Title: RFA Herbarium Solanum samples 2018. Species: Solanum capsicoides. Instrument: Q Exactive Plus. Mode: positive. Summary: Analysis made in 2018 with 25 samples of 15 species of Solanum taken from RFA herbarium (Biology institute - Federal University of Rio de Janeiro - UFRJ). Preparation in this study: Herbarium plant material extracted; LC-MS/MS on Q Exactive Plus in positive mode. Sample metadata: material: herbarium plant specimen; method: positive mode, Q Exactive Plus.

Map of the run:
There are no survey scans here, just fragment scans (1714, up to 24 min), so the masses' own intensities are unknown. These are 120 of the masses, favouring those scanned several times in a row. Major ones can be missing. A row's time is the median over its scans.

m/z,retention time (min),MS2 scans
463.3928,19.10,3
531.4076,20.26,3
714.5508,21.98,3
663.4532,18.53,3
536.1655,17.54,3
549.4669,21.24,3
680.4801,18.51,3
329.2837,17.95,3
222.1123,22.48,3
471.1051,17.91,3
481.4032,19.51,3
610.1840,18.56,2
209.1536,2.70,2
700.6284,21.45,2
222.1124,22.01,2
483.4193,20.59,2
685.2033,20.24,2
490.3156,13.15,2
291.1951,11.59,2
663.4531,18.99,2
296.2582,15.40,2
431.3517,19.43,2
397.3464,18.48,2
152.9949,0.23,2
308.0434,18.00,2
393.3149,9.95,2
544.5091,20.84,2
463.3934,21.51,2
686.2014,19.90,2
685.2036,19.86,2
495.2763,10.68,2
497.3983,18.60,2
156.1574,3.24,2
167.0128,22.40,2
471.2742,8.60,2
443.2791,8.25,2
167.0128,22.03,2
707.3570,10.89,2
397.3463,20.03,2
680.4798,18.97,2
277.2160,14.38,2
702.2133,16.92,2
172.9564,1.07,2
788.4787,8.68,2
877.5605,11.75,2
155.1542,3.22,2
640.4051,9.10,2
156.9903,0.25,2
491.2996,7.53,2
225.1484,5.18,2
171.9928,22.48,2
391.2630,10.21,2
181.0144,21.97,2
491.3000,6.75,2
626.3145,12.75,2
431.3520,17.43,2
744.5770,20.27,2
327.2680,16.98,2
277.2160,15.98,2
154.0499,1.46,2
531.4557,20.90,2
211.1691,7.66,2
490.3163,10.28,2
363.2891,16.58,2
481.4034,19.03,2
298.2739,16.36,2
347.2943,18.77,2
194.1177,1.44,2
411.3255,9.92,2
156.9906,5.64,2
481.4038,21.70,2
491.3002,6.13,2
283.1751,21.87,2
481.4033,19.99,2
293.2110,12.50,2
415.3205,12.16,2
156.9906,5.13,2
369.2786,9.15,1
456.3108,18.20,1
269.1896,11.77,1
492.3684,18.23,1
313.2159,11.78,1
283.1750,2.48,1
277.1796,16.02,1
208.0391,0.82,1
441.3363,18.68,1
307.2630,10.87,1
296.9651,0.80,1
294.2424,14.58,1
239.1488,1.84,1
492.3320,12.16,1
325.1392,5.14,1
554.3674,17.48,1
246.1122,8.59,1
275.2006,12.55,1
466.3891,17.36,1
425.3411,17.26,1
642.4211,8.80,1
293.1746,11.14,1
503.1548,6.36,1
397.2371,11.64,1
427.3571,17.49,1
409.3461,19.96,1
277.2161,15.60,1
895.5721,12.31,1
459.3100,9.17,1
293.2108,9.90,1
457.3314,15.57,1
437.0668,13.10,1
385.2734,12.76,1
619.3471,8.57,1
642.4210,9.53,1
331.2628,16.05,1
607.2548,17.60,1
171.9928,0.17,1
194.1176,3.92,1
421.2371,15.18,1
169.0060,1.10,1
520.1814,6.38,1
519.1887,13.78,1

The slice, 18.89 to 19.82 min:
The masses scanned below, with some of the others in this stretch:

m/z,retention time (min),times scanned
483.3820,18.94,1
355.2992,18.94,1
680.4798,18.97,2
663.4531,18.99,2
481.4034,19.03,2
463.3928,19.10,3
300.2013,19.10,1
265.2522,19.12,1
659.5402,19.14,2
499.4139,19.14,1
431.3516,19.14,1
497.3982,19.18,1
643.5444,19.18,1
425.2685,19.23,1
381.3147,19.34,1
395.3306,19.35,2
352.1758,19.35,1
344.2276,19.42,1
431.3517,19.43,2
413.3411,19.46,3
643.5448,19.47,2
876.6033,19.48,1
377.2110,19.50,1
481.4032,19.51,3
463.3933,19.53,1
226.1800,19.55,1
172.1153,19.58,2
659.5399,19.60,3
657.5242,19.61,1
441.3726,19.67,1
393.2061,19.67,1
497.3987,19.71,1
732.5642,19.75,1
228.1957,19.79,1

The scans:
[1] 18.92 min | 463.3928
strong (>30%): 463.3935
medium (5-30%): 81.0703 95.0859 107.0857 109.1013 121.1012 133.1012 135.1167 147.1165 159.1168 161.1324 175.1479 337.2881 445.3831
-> Ion formula C33H51O+; adduct and structure open. This ion alone may not settle the call. Confidence 0.92.
Annotated peaks: 81.0703 = C6H9+; 95.0859 = C7H11+; 107.0857 = C8H11+; 109.1013 = C8H13+; 133.1012 = C10H13+; 135.1167 = C10H15+; 147.1165 = C11H15+; 159.1168 = C12H15+; 161.1324 = C12H17+; 175.1479 = C13H19+; 337.2881 = C25H37+; 445.3831 = C33H49+ loss of H2O; 463.3935 = precursor

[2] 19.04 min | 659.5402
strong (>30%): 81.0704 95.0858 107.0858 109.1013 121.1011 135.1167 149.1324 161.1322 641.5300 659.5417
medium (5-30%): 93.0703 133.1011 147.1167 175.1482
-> The ion is best explained as C45H71O3+.
Annotated peaks: 81.0704 = C6H9+; 93.0703 = C7H9+; 95.0858 = C7H11+; 107.0858 = C8H11+; 109.1013 = C8H13+; 133.1011 = C10H13+; 135.1167 = C10H15+; 147.1167 = C11H15+; 149.1324 = C11H17+; 161.1322 = C12H17+; 175.1482 = C13H19+; 641.5300 = C45H69O2+ loss of H2O; 659.5417 = precursor

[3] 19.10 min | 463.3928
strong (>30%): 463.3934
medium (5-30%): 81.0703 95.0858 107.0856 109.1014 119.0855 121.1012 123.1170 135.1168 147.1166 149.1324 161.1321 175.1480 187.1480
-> Tentative composition C33H51O+. This ion alone may not settle the call. Confidence 0.90.
Annotated peaks: 81.0703 = C6H9+; 95.0858 = C7H11+; 107.0856 = C8H11+; 109.1014 = C8H13+; 119.0855 = C9H11+; 123.1170 = C9H15+; 135.1168 = C10H15+; 147.1166 = C11H15+; 149.1324 = C11H17+; 161.1321 = C12H17+; 175.1480 = C13H19+; 187.1480 = C14H19+; 463.3934 = precursor

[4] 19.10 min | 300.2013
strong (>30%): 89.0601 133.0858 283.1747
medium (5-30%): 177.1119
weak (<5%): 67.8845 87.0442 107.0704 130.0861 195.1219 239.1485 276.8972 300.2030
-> C12H26O7, seen as [M+NH4]+; assigned to Hexaethylene glycol, OCCOCCOCCOCCOCCOCCO. Confidence 0.94. Class: Organooxygen compounds.
Structure candidates for C12H26O7 [M+NH4]+, most likely first: 94% Hexaethylene glycol, OCCOCCOCCOCCOCCOCCO; 6% not listed
Annotated peaks: 89.0601 = C4H9O2+ (piece *CCOCCO); 133.0858 = C6H13O3+ (piece *CCOCCOCCO); 283.1747 = C12H27O7+ loss of NH3; 300.2030 = precursor

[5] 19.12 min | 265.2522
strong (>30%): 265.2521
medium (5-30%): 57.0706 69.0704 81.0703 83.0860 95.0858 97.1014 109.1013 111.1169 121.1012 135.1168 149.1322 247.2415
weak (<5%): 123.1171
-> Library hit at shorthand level: FA 18:1 | C18H34O2 | [M+H-H2O]+. The chain is known only by its carbons and double bonds.
Annotated peaks: 57.0706 = C4H9+; 69.0704 = C5H9+; 81.0703 = C6H9+; 83.0860 = C6H11+; 95.0858 = C7H11+; 97.1014 = C7H13+; 109.1013 = C8H13+; 111.1169 = C8H15+; 123.1171 = C9H15+; 135.1168 = C10H15+; 149.1322 = C11H17+; 247.2415 = C18H31+ loss of H2O; 265.2521 = precursor

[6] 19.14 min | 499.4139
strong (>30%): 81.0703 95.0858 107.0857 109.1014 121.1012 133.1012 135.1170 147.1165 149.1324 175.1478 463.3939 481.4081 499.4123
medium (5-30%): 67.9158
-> Ion formula C33H55O3+; adduct and structure open. Confidence 0.97.
Annotated peaks: 81.0703 = C6H9+; 95.0858 = C7H11+; 107.0857 = C8H11+; 109.1014 = C8H13+; 133.1012 = C10H13+; 135.1170 = C10H15+; 147.1165 = C11H15+; 149.1324 = C11H17+; 175.1478 = C13H19+; 463.3939 = C33H51O+ loss of 2 H2O; 499.4123 = precursor

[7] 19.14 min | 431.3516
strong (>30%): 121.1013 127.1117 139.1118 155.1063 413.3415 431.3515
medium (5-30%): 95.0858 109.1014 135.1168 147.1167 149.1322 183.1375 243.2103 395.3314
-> Ion formula C28H47O3+; adduct and structure open. Confidence 0.98.
Annotated peaks: 95.0858 = C7H11+; 109.1014 = C8H13+; 127.1117 = C8H15O+; 135.1168 = C10H15+; 139.1118 = C9H15O+; 147.1167 = C11H15+; 149.1322 = C11H17+; 155.1063 = C9H15O2+; 183.1375 = C11H19O2+; 243.2103 = C18H27+; 395.3314 = C28H43O+ loss of 2 H2O; 413.3415 = C28H45O2+ loss of H2O; 431.3515 = precursor

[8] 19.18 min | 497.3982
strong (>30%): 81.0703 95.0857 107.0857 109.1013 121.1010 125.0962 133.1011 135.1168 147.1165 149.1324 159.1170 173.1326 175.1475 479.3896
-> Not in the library, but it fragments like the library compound (CC(=CCCC(C)C1CCC2(C)C3=CCC4C(C)(C)C(=O)CCC4(C)C3CCC12C)C(=O)O) offset by +42.0470 = +C3H6. Likely C33H52O3, observed as [M+H]+. The link is tentative.
Annotated peaks: 81.0703 = C6H9+; 95.0857 = C7H11+; 107.0857 = C8H11+; 109.1013 = C8H13+; 133.1011 = C10H13+; 135.1168 = C10H15+; 147.1165 = C11H15+; 149.1324 = C11H17+; 159.1170 = C12H15+; 173.1326 = C13H17+; 175.1475 = C13H19+; 479.3896 = C33H51O2+ loss of H2O

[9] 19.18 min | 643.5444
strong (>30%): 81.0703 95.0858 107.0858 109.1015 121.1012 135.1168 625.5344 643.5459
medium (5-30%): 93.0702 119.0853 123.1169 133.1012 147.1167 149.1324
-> Level 4: C45H71O2+.
Annotated peaks: 81.0703 = C6H9+; 93.0702 = C7H9+; 95.0858 = C7H11+; 107.0858 = C8H11+; 109.1015 = C8H13+; 119.0853 = C9H11+; 123.1169 = C9H15+; 133.1012 = C10H13+; 135.1168 = C10H15+; 147.1167 = C11H15+; 149.1324 = C11H17+; 625.5344 = C45H69O+ loss of H2O; 643.5459 = precursor

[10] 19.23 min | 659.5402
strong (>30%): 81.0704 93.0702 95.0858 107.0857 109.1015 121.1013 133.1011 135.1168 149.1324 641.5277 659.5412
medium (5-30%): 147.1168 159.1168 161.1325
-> Formula only (level 4): ion C45H71O3+; adduct uncertain.
Annotated peaks: 81.0704 = C6H9+; 93.0702 = C7H9+; 95.0858 = C7H11+; 107.0857 = C8H11+; 109.1015 = C8H13+; 133.1011 = C10H13+; 135.1168 = C10H15+; 147.1168 = C11H15+; 149.1324 = C11H17+; 159.1168 = C12H15+; 161.1325 = C12H17+; 641.5277 = C45H69O2+ loss of H2O; 659.5412 = precursor

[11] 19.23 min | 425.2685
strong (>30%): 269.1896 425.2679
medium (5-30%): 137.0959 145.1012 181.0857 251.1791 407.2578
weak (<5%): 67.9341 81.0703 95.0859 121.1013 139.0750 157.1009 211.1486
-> Ion formula C27H37O4+; adduct and structure open. Confidence 0.99.
Annotated peaks: 81.0703 = C6H9+; 95.0859 = C7H11+; 137.0959 = C9H13O+; 139.0750 = C8H11O2+; 145.1012 = C11H13+; 181.0857 = C10H13O3+; 251.1791 = C19H23+; 269.1896 = C19H25O+; 407.2578 = C27H35O3+ loss of H2O; 425.2679 = precursor

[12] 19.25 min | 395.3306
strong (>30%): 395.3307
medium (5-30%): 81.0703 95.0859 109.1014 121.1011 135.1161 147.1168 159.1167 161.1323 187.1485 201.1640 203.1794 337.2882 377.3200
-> Ion formula C28H43O+; adduct and structure open. Confidence 0.99.
Annotated peaks: 81.0703 = C6H9+; 95.0859 = C7H11+; 109.1014 = C8H13+; 135.1161 = C10H15+; 147.1168 = C11H15+; 159.1167 = C12H15+; 161.1323 = C12H17+; 187.1485 = C14H19+; 201.1640 = C15H21+; 203.1794 = C15H23+; 337.2882 = C25H37+ loss of C3H6O; 377.3200 = C28H41+ loss of H2O; 395.3307 = precursor

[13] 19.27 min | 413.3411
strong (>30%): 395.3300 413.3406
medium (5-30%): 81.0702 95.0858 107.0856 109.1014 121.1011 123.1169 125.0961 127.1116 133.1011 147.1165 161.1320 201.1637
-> Tentative composition C28H45O2+. Confidence 0.76.
Annotated peaks: 81.0702 = C6H9+; 95.0858 = C7H11+; 107.0856 = C8H11+; 109.1014 = C8H13+; 123.1169 = C9H15+; 125.0961 = C8H13O+; 127.1116 = C8H15O+; 133.1011 = C10H13+; 147.1165 = C11H15+; 161.1320 = C12H17+; 201.1637 = C15H21+; 395.3300 = C28H43O+ loss of H2O; 413.3406 = precursor

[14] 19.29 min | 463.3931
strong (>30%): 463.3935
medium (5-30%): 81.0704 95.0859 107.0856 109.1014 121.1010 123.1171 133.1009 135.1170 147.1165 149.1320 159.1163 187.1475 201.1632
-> Ion formula C33H51O+; adduct and structure open. This ion alone may not settle the call. Confidence 0.92.
Annotated peaks: 81.0704 = C6H9+; 95.0859 = C7H11+; 107.0856 = C8H11+; 109.1014 = C8H13+; 123.1171 = C9H15+; 133.1009 = C10H13+; 135.1170 = C10H15+; 147.1165 = C11H15+; 149.1320 = C11H17+; 159.1163 = C12H15+; 187.1475 = C14H19+; 201.1632 = C15H21+; 463.3935 = precursor

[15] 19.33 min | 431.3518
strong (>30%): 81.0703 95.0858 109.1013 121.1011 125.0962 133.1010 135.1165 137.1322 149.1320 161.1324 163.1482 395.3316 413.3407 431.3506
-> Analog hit: 24(S)-hydroxycholesterol | CC(C)C(O)CCC(C)C1CCC2C3CC=C4CC(O)CCC4(C)C3CCC12C | [M+H-H2O]+ | delta +46.0055 | +CH2O2. Ion formula C28H47O3+. The link is tentative.
Annotated peaks: 81.0703 = C6H9+; 95.0858 = C7H11+; 109.1013 = C8H13+; 133.1010 = C10H13+; 135.1165 = C10H15+; 137.1322 = C10H17+; 149.1320 = C11H17+; 161.1324 = C12H17+; 163.1482 = C12H19+; 413.3407 = C28H45O2+ loss of H2O; 431.3506 = precursor

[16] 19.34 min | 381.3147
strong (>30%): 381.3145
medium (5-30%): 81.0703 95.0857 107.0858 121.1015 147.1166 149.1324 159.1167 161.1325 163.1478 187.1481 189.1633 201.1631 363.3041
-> Tentative composition C27H41O+. Confidence 0.76.
Annotated peaks: 81.0703 = C6H9+; 95.0857 = C7H11+; 107.0858 = C8H11+; 147.1166 = C11H15+; 149.1324 = C11H17+; 159.1167 = C12H15+; 161.1325 = C12H17+; 163.1478 = C12H19+; 187.1481 = C14H19+; 189.1633 = C14H21+; 201.1631 = C15H21+; 363.3041 = C27H39+ loss of H2O; 381.3145 = precursor

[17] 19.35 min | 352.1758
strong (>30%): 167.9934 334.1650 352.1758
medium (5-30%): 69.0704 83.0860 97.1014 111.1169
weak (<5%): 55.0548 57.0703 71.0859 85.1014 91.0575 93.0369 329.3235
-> Likely formula C19H29NOS2 ([M+H]+, ion C19H30NOS2+). Confidence 0.95.
Structure candidates for C19H29NOS2 [M+H]+, most likely first: 47% 1-(1,3-benzothiazol-2-ylsulfanyl)dodecan-2-ol, CCCCCCCCCCC(O)CSc1nc2ccccc2s1; 3% CCCCCCCCCC(C)(O)CSc1nc2ccccc2s1 (in silico); 50% not listed
Annotated peaks: 69.0704 = C5H9+; 83.0860 = C6H11+; 97.1014 = C7H13+; 111.1169 = C8H15+; 167.9934 = C7H6NS2+; 334.1650 = C19H28NS2+ loss of H2O; 352.1758 = precursor

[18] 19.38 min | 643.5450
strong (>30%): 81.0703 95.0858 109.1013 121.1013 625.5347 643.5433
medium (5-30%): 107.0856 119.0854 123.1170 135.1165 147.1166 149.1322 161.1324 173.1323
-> The ion is best explained as C45H71O2+.
Annotated peaks: 81.0703 = C6H9+; 95.0858 = C7H11+; 107.0856 = C8H11+; 109.1013 = C8H13+; 119.0854 = C9H11+; 123.1170 = C9H15+; 135.1165 = C10H15+; 147.1166 = C11H15+; 149.1322 = C11H17+; 161.1324 = C12H17+; 173.1323 = C13H17+; 625.5347 = C45H69O+ loss of H2O; 643.5433 = precursor

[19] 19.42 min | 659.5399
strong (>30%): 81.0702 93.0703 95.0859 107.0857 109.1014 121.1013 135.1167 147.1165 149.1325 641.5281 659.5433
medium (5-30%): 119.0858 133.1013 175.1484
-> Precursor ion composition C45H71O3+; no structure assigned.
Annotated peaks: 81.0702 = C6H9+; 93.0703 = C7H9+; 95.0859 = C7H11+; 107.0857 = C8H11+; 109.1014 = C8H13+; 119.0858 = C9H11+; 133.1013 = C10H13+; 135.1167 = C10H15+; 147.1165 = C11H15+; 149.1325 = C11H17+; 175.1484 = C13H19+; 641.5281 = C45H69O2+ loss of H2O; 659.5433 = precursor

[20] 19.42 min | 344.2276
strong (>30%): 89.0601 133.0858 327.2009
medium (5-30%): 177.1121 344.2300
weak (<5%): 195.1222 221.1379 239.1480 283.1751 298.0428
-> C14H30O8, seen as [M+NH4]+; assigned to heptaethylene glycol, OCCOCCOCCOCCOCCOCCOCCO. Confidence 0.94. Class: Organooxygen compounds.
Structure candidates for C14H30O8 [M+NH4]+, most likely first: 94% heptaethylene glycol, OCCOCCOCCOCCOCCOCCOCCO; 6% not listed
Annotated peaks: 89.0601 = C4H9O2+ (piece *CCOCCO); 133.0858 = C6H13O3+ (piece *CCOCCOCCO); 177.1121 = C8H17O4+ (piece *CCOCCOCCOCCO); 327.2009 = C14H31O8+ loss of NH3; 344.2300 = precursor

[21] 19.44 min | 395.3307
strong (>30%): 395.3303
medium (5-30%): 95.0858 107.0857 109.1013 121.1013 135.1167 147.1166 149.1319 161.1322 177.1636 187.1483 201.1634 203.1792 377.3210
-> Ion formula C28H43O+; adduct and structure open. Confidence 0.99.
Annotated peaks: 95.0858 = C7H11+; 107.0857 = C8H11+; 109.1013 = C8H13+; 135.1167 = C10H15+; 147.1166 = C11H15+; 149.1319 = C11H17+; 161.1322 = C12H17+; 177.1636 = C13H21+; 187.1483 = C14H19+; 201.1634 = C15H21+; 203.1792 = C15H23+; 377.3210 = C28H41+ loss of H2O; 395.3303 = precursor

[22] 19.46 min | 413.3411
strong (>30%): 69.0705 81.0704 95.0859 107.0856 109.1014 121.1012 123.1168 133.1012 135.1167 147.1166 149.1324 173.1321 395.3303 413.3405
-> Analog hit: 24(S)-hydroxycholesterol | CC(C)C(O)CCC(C)C1CCC2C3CC=C4CC(O)CCC4(C)C3CCC12C | [M+H-H2O]+ | delta +27.9949 | +CO. That gives C28H45O2+. The formula is firmer than the structure.
Annotated peaks: 69.0705 = C5H9+; 81.0704 = C6H9+; 95.0859 = C7H11+; 107.0856 = C8H11+; 109.1014 = C8H13+; 123.1168 = C9H15+; 133.1012 = C10H13+; 135.1167 = C10H15+; 147.1166 = C11H15+; 149.1324 = C11H17+; 173.1321 = C13H17+; 395.3303 = C28H43O+ loss of H2O; 413.3405 = precursor

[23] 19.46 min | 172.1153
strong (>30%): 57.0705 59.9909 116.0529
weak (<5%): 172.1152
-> Likely formula C9H17NS ([M+H]+, ion C9H18NS+). Confidence 0.96.
Structure candidates for C9H17NS [M+H]+, most likely first: 14% 1-isothiocyanato-2,4,4-trimethylpentane, CC(CN=C=S)CC(C)(C)C; 7% CC(C)CCCCCN=C=S (in silico); 5% 1-isothiocyanatooctane, CCCCCCCCN=C=S; 74% not listed
Annotated peaks: 57.0705 = C4H9+; 59.9909 = CH2NS+; 116.0529 = C5H10NS+ loss of C4H8; 172.1152 = precursor

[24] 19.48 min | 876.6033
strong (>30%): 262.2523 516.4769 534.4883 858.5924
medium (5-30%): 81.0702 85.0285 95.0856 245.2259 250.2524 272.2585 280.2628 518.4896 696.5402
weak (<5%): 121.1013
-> Tentatively the lipid Hex2Cer 34:2;O3 (C46H85NO14, [M+H]+). Confidence 0.87.
Annotated peaks: 81.0702 = C6H9+; 85.0285 = C4H5O2+; 95.0856 = C7H11+; 245.2259 = C18H29+; 250.2524 = C17H32N+; 262.2523 = C18H32N+; 272.2585 = C16H34NO2+; 280.2628 = C18H34NO+; 516.4769 = C34H62NO2+; 534.4883 = C34H64NO3+; 696.5402 = C40H74NO8+; 858.5924 = C46H84NO13+ loss of H2O

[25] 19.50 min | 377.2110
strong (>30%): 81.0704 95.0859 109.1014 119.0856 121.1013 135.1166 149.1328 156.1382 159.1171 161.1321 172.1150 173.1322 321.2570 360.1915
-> Low-mass fragments fit 173.1322 C13H17+, 161.1321 C12H17+, 159.1171 C12H15+, 156.1382 C9H18NO+, 149.1328 C11H17+, 135.1166 C10H15+, 119.0856 C9H11+, 109.1014 C8H13+, 95.0859 C7H11+, 81.0704 C6H9+. No confident formula. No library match.

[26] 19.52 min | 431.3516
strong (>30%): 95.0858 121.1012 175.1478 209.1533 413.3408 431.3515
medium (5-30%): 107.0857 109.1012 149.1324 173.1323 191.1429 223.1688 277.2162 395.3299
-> Ion formula C28H47O3+; adduct and structure open. Confidence 1.00.
Annotated peaks: 95.0858 = C7H11+; 107.0857 = C8H11+; 109.1012 = C8H13+; 149.1324 = C11H17+; 173.1323 = C13H17+; 175.1478 = C13H19+; 191.1429 = C13H19O+; 209.1533 = C13H21O2+; 223.1688 = C14H23O2+; 277.2162 = C18H29O2+; 395.3299 = C28H43O+ loss of 2 H2O; 413.3408 = C28H45O2+ loss of H2O; 431.3515 = precursor

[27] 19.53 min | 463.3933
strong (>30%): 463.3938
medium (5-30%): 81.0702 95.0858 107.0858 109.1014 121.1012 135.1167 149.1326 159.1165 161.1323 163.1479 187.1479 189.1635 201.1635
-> Ion formula C33H51O+; adduct and structure open. This ion alone may not settle the call. Confidence 0.93.
Annotated peaks: 81.0702 = C6H9+; 95.0858 = C7H11+; 107.0858 = C8H11+; 109.1014 = C8H13+; 135.1167 = C10H15+; 149.1326 = C11H17+; 159.1165 = C12H15+; 161.1323 = C12H17+; 163.1479 = C12H19+; 187.1479 = C14H19+; 189.1635 = C14H21+; 201.1635 = C15H21+; 463.3938 = precursor

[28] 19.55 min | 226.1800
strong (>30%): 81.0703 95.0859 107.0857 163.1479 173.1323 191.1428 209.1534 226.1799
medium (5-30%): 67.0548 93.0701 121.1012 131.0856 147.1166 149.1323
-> Ion formula C13H24NO2+; adduct and structure open. Confidence 0.98.
Annotated peaks: 67.0548 = C5H7+; 81.0703 = C6H9+; 93.0701 = C7H9+; 95.0859 = C7H11+; 107.0857 = C8H11+; 131.0856 = C10H11+; 147.1166 = C11H15+; 149.1323 = C11H17+ loss of C2H7NO2; 163.1479 = C12H19+ loss of CH5NO2; 173.1323 = C13H17+ loss of 2 H2O + NH3; 191.1428 = C13H19O+ loss of H2O + NH3; 209.1534 = C13H21O2+ loss of NH3; 226.1799 = precursor

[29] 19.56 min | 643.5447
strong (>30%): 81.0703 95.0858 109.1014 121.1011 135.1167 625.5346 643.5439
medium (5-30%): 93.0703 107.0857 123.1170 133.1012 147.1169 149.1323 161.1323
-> Precursor ion composition C45H71O2+; no structure assigned.
Annotated peaks: 81.0703 = C6H9+; 93.0703 = C7H9+; 95.0858 = C7H11+; 107.0857 = C8H11+; 109.1014 = C8H13+; 123.1170 = C9H15+; 133.1012 = C10H13+; 135.1167 = C10H15+; 147.1169 = C11H15+; 149.1323 = C11H17+; 161.1323 = C12H17+; 625.5346 = C45H69O+ loss of H2O; 643.5439 = precursor

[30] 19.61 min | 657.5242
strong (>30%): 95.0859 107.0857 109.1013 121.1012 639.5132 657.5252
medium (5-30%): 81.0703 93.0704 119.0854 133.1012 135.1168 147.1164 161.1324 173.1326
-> The ion is best explained as C45H69O3+.
Annotated peaks: 81.0703 = C6H9+; 93.0704 = C7H9+; 95.0859 = C7H11+; 107.0857 = C8H11+; 109.1013 = C8H13+; 119.0854 = C9H11+; 133.1012 = C10H13+; 135.1168 = C10H15+; 147.1164 = C11H15+; 161.1324 = C12H17+; 173.1326 = C13H17+; 639.5132 = C45H67O2+ loss of H2O; 657.5252 = precursor

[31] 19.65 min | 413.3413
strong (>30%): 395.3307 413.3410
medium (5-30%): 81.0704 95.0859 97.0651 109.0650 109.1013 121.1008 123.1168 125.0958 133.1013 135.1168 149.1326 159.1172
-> Tentative composition C28H45O2+. Confidence 0.76.
Annotated peaks: 81.0704 = C6H9+; 95.0859 = C7H11+; 97.0651 = C6H9O+; 109.0650 = C7H9O+; 109.1013 = C8H13+; 123.1168 = C9H15+; 125.0958 = C8H13O+; 133.1013 = C10H13+; 135.1168 = C10H15+; 149.1326 = C11H17+; 159.1172 = C12H15+; 395.3307 = C28H43O+ loss of H2O; 413.3410 = precursor

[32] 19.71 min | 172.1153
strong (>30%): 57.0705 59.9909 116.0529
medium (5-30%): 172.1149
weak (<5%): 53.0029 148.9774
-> Likely formula C9H17NS ([M+H]+, ion C9H18NS+). Confidence 0.96.
Structure candidates for C9H17NS [M+H]+, most likely first: 14% 1-isothiocyanato-2,4,4-trimethylpentane, CC(CN=C=S)CC(C)(C)C; 7% CC(C)CCCCCN=C=S (in silico); 5% 1-isothiocyanatooctane, CCCCCCCCN=C=S; 74% not listed
Annotated peaks: 57.0705 = C4H9+; 59.9909 = CH2NS+; 116.0529 = C5H10NS+ loss of C4H8; 172.1149 = precursor

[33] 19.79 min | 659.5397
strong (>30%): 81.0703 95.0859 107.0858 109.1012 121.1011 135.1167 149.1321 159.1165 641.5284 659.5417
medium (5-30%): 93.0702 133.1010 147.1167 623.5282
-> Formula only (level 4): ion C45H71O3+; adduct uncertain.
Annotated peaks: 81.0703 = C6H9+; 93.0702 = C7H9+; 95.0859 = C7H11+; 107.0858 = C8H11+; 109.1012 = C8H13+; 133.1010 = C10H13+; 135.1167 = C10H15+; 147.1167 = C11H15+; 149.1321 = C11H17+; 159.1165 = C12H15+; 641.5284 = C45H69O2+ loss of H2O; 659.5417 = precursor

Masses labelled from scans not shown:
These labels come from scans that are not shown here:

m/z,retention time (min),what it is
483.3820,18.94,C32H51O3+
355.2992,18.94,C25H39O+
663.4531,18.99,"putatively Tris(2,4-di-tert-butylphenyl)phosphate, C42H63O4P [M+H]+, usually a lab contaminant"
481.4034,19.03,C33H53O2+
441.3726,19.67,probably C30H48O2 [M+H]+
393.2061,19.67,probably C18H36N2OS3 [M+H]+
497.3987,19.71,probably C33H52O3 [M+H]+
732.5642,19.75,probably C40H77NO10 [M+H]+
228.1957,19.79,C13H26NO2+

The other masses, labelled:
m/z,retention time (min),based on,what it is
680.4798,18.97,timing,"probably [M+NH4]+ of the molecule that gives 663.4531 (putatively Tris(2,4-di-tert-butylphenyl)phosphate), usually a lab contaminant"
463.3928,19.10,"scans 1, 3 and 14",probably C33H51O+
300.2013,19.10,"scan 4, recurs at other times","Hexaethylene glycol, C12H26O7 [M+NH4]+, usually a lab contaminant (perhaps background, or a peak's tail)"
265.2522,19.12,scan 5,"putatively FA 18:1, C18H34O2 [M+H-H2O]+"
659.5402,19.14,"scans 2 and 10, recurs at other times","C45H71O3+ (perhaps background, or a peak's tail)"
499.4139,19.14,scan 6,C33H55O3+
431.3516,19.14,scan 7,C28H47O3+
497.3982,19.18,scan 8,probably C33H52O3 [M+H]+
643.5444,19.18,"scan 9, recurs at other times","C45H71O2+ (perhaps background, or a peak's tail)"
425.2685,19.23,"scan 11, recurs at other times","C27H37O4+ (perhaps background, or a peak's tail)"
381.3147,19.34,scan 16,tentatively C27H41O+
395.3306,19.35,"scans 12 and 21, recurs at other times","C28H43O+ (perhaps background, or a peak's tail)"
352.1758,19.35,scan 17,probably C19H29NOS2 [M+H]+
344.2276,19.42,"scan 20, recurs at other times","heptaethylene glycol, C14H30O8 [M+NH4]+, usually a lab contaminant (perhaps background, or a peak's tail)"
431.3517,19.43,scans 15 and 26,C28H47O3+
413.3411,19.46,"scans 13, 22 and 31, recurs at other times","tentatively C28H45O2+ (perhaps background, or a peak's tail)"
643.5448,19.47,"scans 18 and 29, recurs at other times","C45H71O2+ (perhaps background, or a peak's tail)"
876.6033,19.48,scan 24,"tentatively Hex2Cer 34:2;O3, C46H85NO14 [M+H]+"
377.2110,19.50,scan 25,unknown
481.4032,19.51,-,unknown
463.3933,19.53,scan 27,probably C33H51O+
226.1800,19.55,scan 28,C13H24NO2+
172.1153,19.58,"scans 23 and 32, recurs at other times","probably C9H17NS [M+H]+ (perhaps background, or a peak's tail)"
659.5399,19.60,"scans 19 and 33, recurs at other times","C45H71O3+ (perhaps background, or a peak's tail)"
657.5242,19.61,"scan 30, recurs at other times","C45H69O3+ (perhaps background, or a peak's tail)"

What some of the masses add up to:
- At 18.99 min, 2 masses probably come from one molecule, putatively Tris(2,4-di-tert-butylphenyl)phosphate (C42H63O4P), usually a lab contaminant: 663.4531 [M+H]+ and 680.4798 [M+NH4]+.